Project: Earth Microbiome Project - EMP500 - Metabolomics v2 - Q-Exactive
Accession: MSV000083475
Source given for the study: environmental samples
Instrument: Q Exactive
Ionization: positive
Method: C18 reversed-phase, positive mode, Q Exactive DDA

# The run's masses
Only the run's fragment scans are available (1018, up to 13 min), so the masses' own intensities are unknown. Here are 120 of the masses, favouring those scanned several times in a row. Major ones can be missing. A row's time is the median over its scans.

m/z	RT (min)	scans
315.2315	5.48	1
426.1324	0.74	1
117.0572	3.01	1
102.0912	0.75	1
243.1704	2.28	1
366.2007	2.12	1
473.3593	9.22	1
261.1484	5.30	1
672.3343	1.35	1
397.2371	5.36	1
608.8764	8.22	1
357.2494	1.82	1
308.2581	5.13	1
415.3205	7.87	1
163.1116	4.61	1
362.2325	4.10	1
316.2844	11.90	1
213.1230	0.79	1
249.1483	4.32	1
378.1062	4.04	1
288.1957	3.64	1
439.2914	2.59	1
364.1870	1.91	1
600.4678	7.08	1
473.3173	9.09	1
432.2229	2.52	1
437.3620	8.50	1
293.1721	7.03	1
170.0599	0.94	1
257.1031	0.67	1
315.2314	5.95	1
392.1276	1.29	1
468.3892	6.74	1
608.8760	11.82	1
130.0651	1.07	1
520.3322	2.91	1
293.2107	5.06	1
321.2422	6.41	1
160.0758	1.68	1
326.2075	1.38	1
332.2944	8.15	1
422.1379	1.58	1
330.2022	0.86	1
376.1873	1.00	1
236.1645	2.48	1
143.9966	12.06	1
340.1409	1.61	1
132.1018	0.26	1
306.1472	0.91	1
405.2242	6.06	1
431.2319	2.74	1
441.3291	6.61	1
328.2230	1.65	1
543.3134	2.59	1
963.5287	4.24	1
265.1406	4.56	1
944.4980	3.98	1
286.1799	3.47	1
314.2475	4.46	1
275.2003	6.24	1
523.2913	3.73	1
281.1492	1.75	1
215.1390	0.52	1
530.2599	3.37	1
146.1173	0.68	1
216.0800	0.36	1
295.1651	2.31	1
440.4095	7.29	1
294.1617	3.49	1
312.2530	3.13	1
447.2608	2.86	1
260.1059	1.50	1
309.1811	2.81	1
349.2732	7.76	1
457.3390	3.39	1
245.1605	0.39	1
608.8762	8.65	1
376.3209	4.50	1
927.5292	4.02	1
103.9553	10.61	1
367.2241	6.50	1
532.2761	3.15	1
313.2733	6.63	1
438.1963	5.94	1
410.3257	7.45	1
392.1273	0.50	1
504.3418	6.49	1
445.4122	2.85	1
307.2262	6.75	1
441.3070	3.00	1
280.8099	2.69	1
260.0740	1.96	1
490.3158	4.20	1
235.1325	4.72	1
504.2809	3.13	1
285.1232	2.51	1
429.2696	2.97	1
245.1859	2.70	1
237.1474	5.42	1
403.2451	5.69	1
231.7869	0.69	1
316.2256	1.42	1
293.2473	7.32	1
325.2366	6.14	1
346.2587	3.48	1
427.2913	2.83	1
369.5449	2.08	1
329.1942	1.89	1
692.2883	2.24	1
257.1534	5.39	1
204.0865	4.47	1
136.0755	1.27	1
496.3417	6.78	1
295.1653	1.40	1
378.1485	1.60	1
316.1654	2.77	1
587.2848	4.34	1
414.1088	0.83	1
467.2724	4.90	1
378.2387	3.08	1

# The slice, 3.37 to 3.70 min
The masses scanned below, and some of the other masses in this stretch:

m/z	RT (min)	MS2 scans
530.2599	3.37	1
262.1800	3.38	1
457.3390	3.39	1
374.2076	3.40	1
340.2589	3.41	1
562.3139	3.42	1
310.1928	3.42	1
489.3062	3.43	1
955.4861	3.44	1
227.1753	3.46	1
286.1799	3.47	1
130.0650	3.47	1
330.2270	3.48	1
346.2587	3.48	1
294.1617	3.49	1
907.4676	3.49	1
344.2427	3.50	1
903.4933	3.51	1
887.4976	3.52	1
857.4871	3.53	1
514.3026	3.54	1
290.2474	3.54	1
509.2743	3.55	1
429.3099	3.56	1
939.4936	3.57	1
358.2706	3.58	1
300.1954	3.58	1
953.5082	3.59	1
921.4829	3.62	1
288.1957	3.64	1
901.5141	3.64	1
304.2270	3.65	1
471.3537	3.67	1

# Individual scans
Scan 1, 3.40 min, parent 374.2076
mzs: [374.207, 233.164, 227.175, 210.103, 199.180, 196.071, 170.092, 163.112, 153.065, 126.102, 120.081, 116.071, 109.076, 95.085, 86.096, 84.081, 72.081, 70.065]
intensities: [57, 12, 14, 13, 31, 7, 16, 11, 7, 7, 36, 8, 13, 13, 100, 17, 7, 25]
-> Ranked ion formulas (unconfirmed): C20H28N3O4+, score 0.59. The first would be C20H27N3O4 as [M+H]+. If C20H28N3O4+: fragments: 233.164 C14H21N2O+, 227.175 C12H23N2O2+, 210.103 C13H12N3+, 199.180 C11H23N2O+, 196.071 C8H10N3O3+, 170.092 C7H12N3O2+, 163.112 C11H15O+, 153.065 C7H9N2O2+, 126.102 C6H12N3+, 120.081 C8H10N+, 116.071 C5H10NO2+, 109.076 C6H9N2+, 95.085 C7H11+, 86.096 C5H12N+, 84.081 C5H10N+, 72.081 C4H10N+, 70.065 C4H8N+.

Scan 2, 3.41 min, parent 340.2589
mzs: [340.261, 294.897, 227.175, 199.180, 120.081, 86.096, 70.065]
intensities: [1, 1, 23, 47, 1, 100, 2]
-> Best ion formula, uncertain: C18H34N3O3+. This ion alone may not settle the call.
Peak formulas, by exact mass:
  m/z 86.096 C5H12N+
  m/z 199.180 C11H23N2O+
  m/z 227.175 C12H23N2O2+
  m/z 340.261 C18H34N3O3+ precursor

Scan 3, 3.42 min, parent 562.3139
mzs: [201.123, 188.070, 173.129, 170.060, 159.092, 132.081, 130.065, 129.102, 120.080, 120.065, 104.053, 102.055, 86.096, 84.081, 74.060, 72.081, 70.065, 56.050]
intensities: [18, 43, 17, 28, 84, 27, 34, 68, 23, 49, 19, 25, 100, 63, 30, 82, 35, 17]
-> By mass alone: 173.129 C8H17N2O2+, 159.092 C10H11N2+, 132.081 C9H10N+, 130.065 C9H8N+, 129.102 C6H13N2O+, 120.080 C8H10N+, 120.065 C4H10NO3+, 102.055 C4H8NO2+, 86.096 C5H12N+, 84.081 C5H10N+, 74.060 C3H8NO+, 72.081 C4H10N+, 70.065 C4H8N+, 56.050 C3H6N+.

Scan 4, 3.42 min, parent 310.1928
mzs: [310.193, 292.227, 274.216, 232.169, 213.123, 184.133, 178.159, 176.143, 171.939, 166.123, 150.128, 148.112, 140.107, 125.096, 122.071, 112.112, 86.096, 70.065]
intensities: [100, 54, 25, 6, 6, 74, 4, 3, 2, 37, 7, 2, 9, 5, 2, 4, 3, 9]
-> Precursor loses HCl to 274.216. By mass alone: 166.123 C10H16NO+, 150.128 C10H16N+, 140.107 C8H14NO+, 125.096 C8H13O+, 70.065 C4H8N+.

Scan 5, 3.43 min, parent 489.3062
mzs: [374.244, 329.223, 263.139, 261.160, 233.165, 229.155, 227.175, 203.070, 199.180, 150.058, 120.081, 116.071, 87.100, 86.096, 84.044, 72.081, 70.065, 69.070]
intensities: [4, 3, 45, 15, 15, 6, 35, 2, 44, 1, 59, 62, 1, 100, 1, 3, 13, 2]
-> C26H41N4O5+; most likely C26H40N4O5 as [M+H]+. No structure assigned.
Peak formulas, by exact mass:
  m/z 70.065 C4H8N+
  m/z 86.096 C5H12N+
  m/z 116.071 C5H10NO2+
  m/z 120.081 C8H10N+
  m/z 199.180 C11H23N2O+
  m/z 227.175 C12H23N2O2+
  m/z 229.155 C11H21N2O3+
  m/z 233.165 C14H21N2O+
  m/z 261.160 C15H21N2O2+
  m/z 263.139 C14H19N2O3+
  m/z 374.244 C21H32N3O3+
Ranked candidates for C26H40N4O5 [M+H]+:
  CCC(C)C(N)C(=O)NC(Cc1ccccc1)C(=O)NC(C(=O)N1CCCC1C(=O)O)C(C)CC (in silico), p=0.09
  CCC(C)C(N)C(=O)NC(Cc1ccccc1)C(=O)NC(CC(C)C)C(=O)N1CCCC1C(=O)O (in silico), p=0.03
  CCC(C)C(NC(=O)C(Cc1ccccc1)NC(=O)C(N)CC(C)C)C(=O)N1CCCC1C(=O)O (in silico), p=0.03
  none of these, p=0.85

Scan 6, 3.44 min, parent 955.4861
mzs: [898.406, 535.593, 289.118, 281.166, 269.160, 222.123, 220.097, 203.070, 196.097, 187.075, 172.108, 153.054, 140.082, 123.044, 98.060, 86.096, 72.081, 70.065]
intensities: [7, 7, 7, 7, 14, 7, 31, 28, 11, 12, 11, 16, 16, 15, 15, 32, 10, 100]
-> By mass alone: 172.108 C7H14N3O2+, 153.054 C8H9O3+, 140.082 C6H10N3O+, 123.044 C7H7O2+, 98.060 C5H8NO+, 86.096 C5H12N+, 72.081 C4H10N+, 70.065 C4H8N+.

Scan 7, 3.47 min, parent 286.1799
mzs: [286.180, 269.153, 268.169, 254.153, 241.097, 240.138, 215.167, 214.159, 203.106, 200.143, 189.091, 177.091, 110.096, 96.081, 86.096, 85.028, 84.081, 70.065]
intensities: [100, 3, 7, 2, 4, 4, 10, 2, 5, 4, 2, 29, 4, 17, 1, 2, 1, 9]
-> Ion formula C18H24NO2+; adduct and structure open.
Peak formulas, by exact mass:
  m/z 70.065 C4H8N+
  m/z 84.081 C5H10N+
  m/z 85.028 C4H5O2+
  m/z 86.096 C5H12N+
  m/z 96.081 C6H10N+
  m/z 110.096 C7H12N+
  m/z 177.091 C11H13O2+
  m/z 189.091 C12H13O2+ (C6H11N lost)
  m/z 200.143 C14H18N+ (C4H6O2 lost)
  m/z 203.106 C13H15O2+ (C5H9N lost)
  m/z 214.159 C15H20N+ (C3H4O2 lost)
  m/z 215.167 C15H21N+•
  m/z 240.138 C16H18NO+ (C2H6O lost)
  m/z 254.153 C17H20NO+ (CH4O lost)
  m/z 268.169 C18H22NO+ (H2O lost)
  m/z 269.153 C18H21O2+ (NH3 lost)
  m/z 286.180 C18H24NO2+ precursor

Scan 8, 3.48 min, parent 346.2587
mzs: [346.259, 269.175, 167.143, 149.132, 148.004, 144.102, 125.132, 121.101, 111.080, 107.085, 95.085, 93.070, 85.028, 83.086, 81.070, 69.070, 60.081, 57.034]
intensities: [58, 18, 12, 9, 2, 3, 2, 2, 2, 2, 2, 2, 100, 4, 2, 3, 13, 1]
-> Lipid: CAR 11:0;O (C18H35NO5, [M+H]+). Only the carbons, unsaturation and extra oxygens of the chain are known.
Peak formulas, by exact mass:
  m/z 60.081 C3H10N+
  m/z 83.086 C6H11+
  m/z 85.028 C4H5O2+
  m/z 149.132 C11H17+
  m/z 167.143 C11H19O+
  m/z 269.175 C15H25O4+
  m/z 346.259 C18H36NO5+ precursor

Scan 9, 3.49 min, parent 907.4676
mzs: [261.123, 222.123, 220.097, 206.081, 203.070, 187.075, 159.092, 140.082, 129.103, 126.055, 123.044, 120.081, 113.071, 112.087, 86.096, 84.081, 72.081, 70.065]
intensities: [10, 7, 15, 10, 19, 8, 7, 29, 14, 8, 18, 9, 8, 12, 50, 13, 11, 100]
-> By mass alone: 159.092 C10H11N2+, 140.082 C6H10N3O+, 129.103 C6H13N2O+, 126.055 C6H8NO2+, 123.044 C7H7O2+, 120.081 C8H10N+, 113.071 C5H9N2O+, 112.087 C5H10N3+, 86.096 C5H12N+, 84.081 C5H10N+, 72.081 C4H10N+, 70.065 C4H8N+.

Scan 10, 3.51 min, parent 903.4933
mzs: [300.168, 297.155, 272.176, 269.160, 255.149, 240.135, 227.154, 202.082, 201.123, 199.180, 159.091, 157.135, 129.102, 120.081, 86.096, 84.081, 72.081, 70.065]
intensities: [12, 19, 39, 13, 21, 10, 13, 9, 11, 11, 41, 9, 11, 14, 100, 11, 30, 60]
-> By mass alone: 159.091 C10H11N2+, 129.102 C6H13N2O+, 120.081 C8H10N+, 86.096 C5H12N+, 84.081 C5H10N+, 72.081 C4H10N+, 70.065 C4H8N+.

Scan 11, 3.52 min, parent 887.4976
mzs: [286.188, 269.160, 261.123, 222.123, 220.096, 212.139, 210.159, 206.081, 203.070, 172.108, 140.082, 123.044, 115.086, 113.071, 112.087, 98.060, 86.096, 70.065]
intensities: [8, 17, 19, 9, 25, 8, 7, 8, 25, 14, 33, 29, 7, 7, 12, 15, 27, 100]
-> By mass alone: 172.108 C7H14N3O2+, 140.082 C6H10N3O+, 123.044 C7H7O2+, 115.086 C5H11N2O+, 113.071 C5H9N2O+, 112.087 C5H10N3+, 98.060 C5H8NO+, 86.096 C5H12N+, 70.065 C4H8N+.

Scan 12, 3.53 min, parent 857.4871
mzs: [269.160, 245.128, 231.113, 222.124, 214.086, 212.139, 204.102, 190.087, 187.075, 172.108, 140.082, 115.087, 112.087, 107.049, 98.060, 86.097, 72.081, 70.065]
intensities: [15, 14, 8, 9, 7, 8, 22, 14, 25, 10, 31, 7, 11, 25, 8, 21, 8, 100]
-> By mass alone: 172.108 C7H14N3O2+, 140.082 C6H10N3O+, 115.087 C5H11N2O+, 112.087 C5H10N3+, 107.049 C7H7O+, 98.060 C5H8NO+, 86.097 C5H12N+, 72.081 C4H10N+, 70.065 C4H8N+.

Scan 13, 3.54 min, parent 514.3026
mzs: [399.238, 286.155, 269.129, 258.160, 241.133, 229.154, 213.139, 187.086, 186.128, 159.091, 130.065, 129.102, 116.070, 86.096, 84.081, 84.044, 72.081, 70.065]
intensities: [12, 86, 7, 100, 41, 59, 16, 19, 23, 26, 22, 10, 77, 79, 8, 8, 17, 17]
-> C27H40N5O5+; most likely C27H39N5O5 as [M+H]+. No structure assigned.
Peak formulas, by exact mass:
  m/z 70.065 C4H8N+
  m/z 72.081 C4H10N+
  m/z 84.044 C4H6NO+
  m/z 84.081 C5H10N+
  m/z 86.096 C5H12N+
  m/z 116.070 C5H10NO2+
  m/z 129.102 C6H13N2O+
  m/z 130.065 C9H8N+
  m/z 159.091 C10H11N2+
  m/z 186.128 C13H16N+
  m/z 187.086 C11H11N2O+
  m/z 213.139 C14H17N2+
  m/z 229.154 C11H21N2O3+
  m/z 241.133 C15H17N2O+
  m/z 258.160 C15H20N3O+
  m/z 269.129 C16H17N2O2+
  m/z 286.155 C16H20N3O2+
  m/z 399.238 C22H31N4O3+

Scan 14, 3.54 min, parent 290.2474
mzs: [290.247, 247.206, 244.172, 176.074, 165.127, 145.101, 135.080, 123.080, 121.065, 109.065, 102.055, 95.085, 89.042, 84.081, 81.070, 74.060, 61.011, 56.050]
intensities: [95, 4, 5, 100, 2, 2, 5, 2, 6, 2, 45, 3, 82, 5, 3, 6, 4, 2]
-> Best ion formula, uncertain: C19H32NO+. This ion alone may not settle the call. Some main peaks are unassigned, so the spectrum may be mixed.

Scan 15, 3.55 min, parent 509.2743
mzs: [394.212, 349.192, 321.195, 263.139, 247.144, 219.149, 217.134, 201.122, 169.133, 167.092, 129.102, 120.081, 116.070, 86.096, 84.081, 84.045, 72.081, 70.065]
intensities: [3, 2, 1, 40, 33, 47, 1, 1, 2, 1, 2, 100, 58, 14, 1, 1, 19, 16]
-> Ion formula C28H37N4O5+; adduct and structure open.
Peak formulas, by exact mass:
  m/z 70.065 C4H8N+
  m/z 72.081 C4H10N+
  m/z 86.096 C5H12N+
  m/z 116.070 C5H10NO2+
  m/z 120.081 C8H10N+
  m/z 219.149 C13H19N2O+
  m/z 247.144 C14H19N2O2+
  m/z 263.139 C14H19N2O3+

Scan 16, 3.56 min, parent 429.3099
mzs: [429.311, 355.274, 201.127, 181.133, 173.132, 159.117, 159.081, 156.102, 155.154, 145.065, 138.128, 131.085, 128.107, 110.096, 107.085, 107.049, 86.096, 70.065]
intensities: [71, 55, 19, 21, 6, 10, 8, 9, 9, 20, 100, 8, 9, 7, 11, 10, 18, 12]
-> Ion formula C26H41N2O3+; adduct and structure open.
Peak formulas, by exact mass:
  m/z 70.065 C4H8N+
  m/z 86.096 C5H12N+
  m/z 107.049 C7H7O+
  m/z 107.085 C8H11+
  m/z 110.096 C7H12N+
  m/z 128.107 C7H14NO+
  m/z 131.085 C10H11+
  m/z 138.128 C9H16N+
  m/z 145.065 C10H9O+
  m/z 155.154 C9H19N2+
  m/z 156.102 C8H14NO2+
  m/z 159.081 C11H11O+
  m/z 159.117 C12H15+
  m/z 173.132 C13H17+
  m/z 181.133 C10H17N2O+
  m/z 201.127 C14H17O+
  m/z 355.274 C23H35N2O+ (C3H6O2 lost)
  m/z 429.311 C26H41N2O3+ precursor

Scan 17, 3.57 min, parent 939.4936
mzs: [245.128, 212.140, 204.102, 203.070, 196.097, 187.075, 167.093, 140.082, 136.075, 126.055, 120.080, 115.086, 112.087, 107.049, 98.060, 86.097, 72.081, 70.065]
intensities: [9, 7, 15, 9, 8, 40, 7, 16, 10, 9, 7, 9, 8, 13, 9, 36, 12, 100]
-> By mass alone: 167.093 C7H11N4O+, 140.082 C6H10N3O+, 136.075 C8H10NO+, 126.055 C6H8NO2+, 120.080 C8H10N+, 115.086 C5H11N2O+, 112.087 C5H10N3+, 107.049 C7H7O+, 98.060 C5H8NO+, 86.097 C5H12N+, 72.081 C4H10N+, 70.065 C4H8N+.

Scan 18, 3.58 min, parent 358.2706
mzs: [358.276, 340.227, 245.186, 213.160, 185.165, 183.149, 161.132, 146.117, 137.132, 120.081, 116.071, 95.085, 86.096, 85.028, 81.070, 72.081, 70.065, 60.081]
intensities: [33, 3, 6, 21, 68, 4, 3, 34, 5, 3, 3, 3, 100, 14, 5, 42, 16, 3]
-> C18H36N3O4+; most likely C18H35N3O4 as [M+H]+. No structure assigned.
Peak formulas, by exact mass:
  m/z 70.065 C4H8N+
  m/z 72.081 C4H10N+
  m/z 81.070 C6H9+
  m/z 85.028 C4H5O2+
  m/z 86.096 C5H12N+
  m/z 137.132 C10H17+
  m/z 146.117 C7H16NO2+
  m/z 183.149 C10H19N2O+
  m/z 185.165 C10H21N2O+
  m/z 213.160 C11H21N2O2+
  m/z 245.186 C12H25N2O3+

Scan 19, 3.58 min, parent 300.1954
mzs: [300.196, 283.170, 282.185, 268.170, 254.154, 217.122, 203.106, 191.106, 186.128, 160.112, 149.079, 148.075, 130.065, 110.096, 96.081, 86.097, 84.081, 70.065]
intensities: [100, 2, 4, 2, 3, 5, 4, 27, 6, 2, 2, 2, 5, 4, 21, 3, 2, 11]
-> Ion formula C19H26NO2+; adduct and structure open.
Peak formulas, by exact mass:
  m/z 70.065 C4H8N+
  m/z 84.081 C5H10N+
  m/z 86.097 C5H12N+
  m/z 96.081 C6H10N+
  m/z 110.096 C7H12N+
  m/z 130.065 C9H8N+
  m/z 148.075 C9H10NO+
  m/z 160.112 C11H14N+
  m/z 186.128 C13H16N+
  m/z 191.106 C12H15O2+
  m/z 203.106 C13H15O2+ (C6H11N lost)
  m/z 217.122 C14H17O2+ (C5H9N lost)
  m/z 254.154 C17H20NO+ (C2H6O lost)
  m/z 268.170 C18H22NO+ (CH4O lost)
  m/z 282.185 C19H24NO+ (H2O lost)
  m/z 283.170 C19H23O2+ (NH3 lost)
  m/z 300.196 C19H26NO2+ precursor

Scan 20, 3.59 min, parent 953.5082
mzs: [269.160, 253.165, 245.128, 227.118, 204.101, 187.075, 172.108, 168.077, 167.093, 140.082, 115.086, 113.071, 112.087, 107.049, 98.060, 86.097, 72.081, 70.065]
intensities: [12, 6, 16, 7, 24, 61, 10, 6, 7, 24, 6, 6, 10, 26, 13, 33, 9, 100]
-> By mass alone: 172.108 C7H14N3O2+, 168.077 C7H10N3O2+, 167.093 C7H11N4O+, 140.082 C6H10N3O+, 115.086 C5H11N2O+, 113.071 C5H9N2O+, 112.087 C5H10N3+, 107.049 C7H7O+, 98.060 C5H8NO+, 86.097 C5H12N+, 72.081 C4H10N+, 70.065 C4H8N+.

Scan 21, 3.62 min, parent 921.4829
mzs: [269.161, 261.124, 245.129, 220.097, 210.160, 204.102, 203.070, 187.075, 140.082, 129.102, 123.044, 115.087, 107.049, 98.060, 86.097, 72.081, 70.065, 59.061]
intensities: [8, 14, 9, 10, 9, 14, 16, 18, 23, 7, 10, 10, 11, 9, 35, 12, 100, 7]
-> By mass alone: 140.082 C6H10N3O+, 129.102 C6H13N2O+, 123.044 C7H7O2+, 115.087 C5H11N2O+, 107.049 C7H7O+, 98.060 C5H8NO+, 86.097 C5H12N+, 72.081 C4H10N+, 70.065 C4H8N+, 59.061 C2H7N2+.

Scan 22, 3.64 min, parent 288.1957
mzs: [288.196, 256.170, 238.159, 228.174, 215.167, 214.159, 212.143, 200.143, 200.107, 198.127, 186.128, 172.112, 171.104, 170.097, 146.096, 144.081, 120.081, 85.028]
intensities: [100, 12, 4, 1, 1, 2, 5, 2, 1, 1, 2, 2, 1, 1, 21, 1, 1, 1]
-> Ion formula C18H26NO2+; adduct and structure open.
Peak formulas, by exact mass:
  m/z 120.081 C8H10N+
  m/z 146.096 C10H12N+
  m/z 172.112 C12H14N+
  m/z 186.128 C13H16N+
  m/z 200.143 C14H18N+ (C4H8O2 lost)
  m/z 212.143 C15H18N+ (C3H8O2 lost)
  m/z 214.159 C15H20N+ (C3H6O2 lost)
  m/z 238.159 C17H20N+
  m/z 256.170 C17H22NO+ (CH4O lost)
  m/z 288.196 C18H26NO2+ precursor

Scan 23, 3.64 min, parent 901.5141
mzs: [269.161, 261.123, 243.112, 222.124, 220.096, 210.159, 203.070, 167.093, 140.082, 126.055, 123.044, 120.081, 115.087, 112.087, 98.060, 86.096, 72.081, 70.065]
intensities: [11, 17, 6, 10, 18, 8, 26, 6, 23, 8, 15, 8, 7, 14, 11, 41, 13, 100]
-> By mass alone: 167.093 C7H11N4O+, 140.082 C6H10N3O+, 126.055 C6H8NO2+, 123.044 C7H7O2+, 120.081 C8H10N+, 115.087 C5H11N2O+, 112.087 C5H10N3+, 98.060 C5H8NO+, 86.096 C5H12N+, 72.081 C4H10N+, 70.065 C4H8N+.

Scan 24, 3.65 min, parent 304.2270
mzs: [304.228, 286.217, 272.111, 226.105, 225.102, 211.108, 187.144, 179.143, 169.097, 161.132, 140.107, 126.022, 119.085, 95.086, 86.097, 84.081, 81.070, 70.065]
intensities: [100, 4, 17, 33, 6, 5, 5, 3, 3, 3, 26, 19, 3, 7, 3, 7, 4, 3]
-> Best ion formula, uncertain: C19H30NO2+.

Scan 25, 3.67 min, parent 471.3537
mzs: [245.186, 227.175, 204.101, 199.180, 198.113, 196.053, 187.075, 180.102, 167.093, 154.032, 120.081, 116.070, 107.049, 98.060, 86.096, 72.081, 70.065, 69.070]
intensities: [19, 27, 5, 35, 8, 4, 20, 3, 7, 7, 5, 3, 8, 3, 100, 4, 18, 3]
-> Ion formula C24H47N4O5+; adduct and structure open.
Peak formulas, by exact mass:
  m/z 70.065 C4H8N+
  m/z 86.096 C5H12N+
  m/z 107.049 C7H7O+
  m/z 120.081 C8H10N+
  m/z 167.093 C7H11N4O+
  m/z 187.075 C12H11O2+
  m/z 198.113 C10H16NO3+
  m/z 199.180 C11H23N2O+
  m/z 204.101 C12H14NO2+
  m/z 227.175 C12H23N2O2+
  m/z 245.186 C12H25N2O3+

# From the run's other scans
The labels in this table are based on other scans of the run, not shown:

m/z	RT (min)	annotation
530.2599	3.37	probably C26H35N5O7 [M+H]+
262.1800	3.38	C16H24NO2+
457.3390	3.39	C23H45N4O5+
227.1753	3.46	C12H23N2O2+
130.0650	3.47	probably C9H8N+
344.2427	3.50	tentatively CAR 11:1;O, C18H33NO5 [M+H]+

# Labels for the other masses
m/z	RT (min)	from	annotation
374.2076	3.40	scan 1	unknown
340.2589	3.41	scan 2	tentatively C18H34N3O3+
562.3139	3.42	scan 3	unknown
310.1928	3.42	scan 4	unknown
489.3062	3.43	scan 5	probably C26H40N4O5 [M+H]+
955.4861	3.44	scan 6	unknown
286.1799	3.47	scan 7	C18H24NO2+
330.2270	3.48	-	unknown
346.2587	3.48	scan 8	CAR 11:0;O, C18H35NO5 [M+H]+
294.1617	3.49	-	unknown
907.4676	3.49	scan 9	unknown
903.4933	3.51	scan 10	unknown
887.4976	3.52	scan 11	unknown
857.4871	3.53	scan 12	unknown
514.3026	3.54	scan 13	probably C27H39N5O5 [M+H]+
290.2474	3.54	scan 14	tentatively C19H32NO+ (the spectrum may be mixed)
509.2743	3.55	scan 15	C28H37N4O5+
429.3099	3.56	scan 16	C26H41N2O3+
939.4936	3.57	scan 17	unknown
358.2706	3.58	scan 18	probably C18H35N3O4 [M+H]+
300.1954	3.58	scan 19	C19H26NO2+
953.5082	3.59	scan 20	unknown
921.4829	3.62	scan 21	unknown
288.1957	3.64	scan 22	C18H26NO2+
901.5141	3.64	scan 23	unknown
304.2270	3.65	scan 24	tentatively C19H30NO2+
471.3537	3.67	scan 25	C24H47N4O5+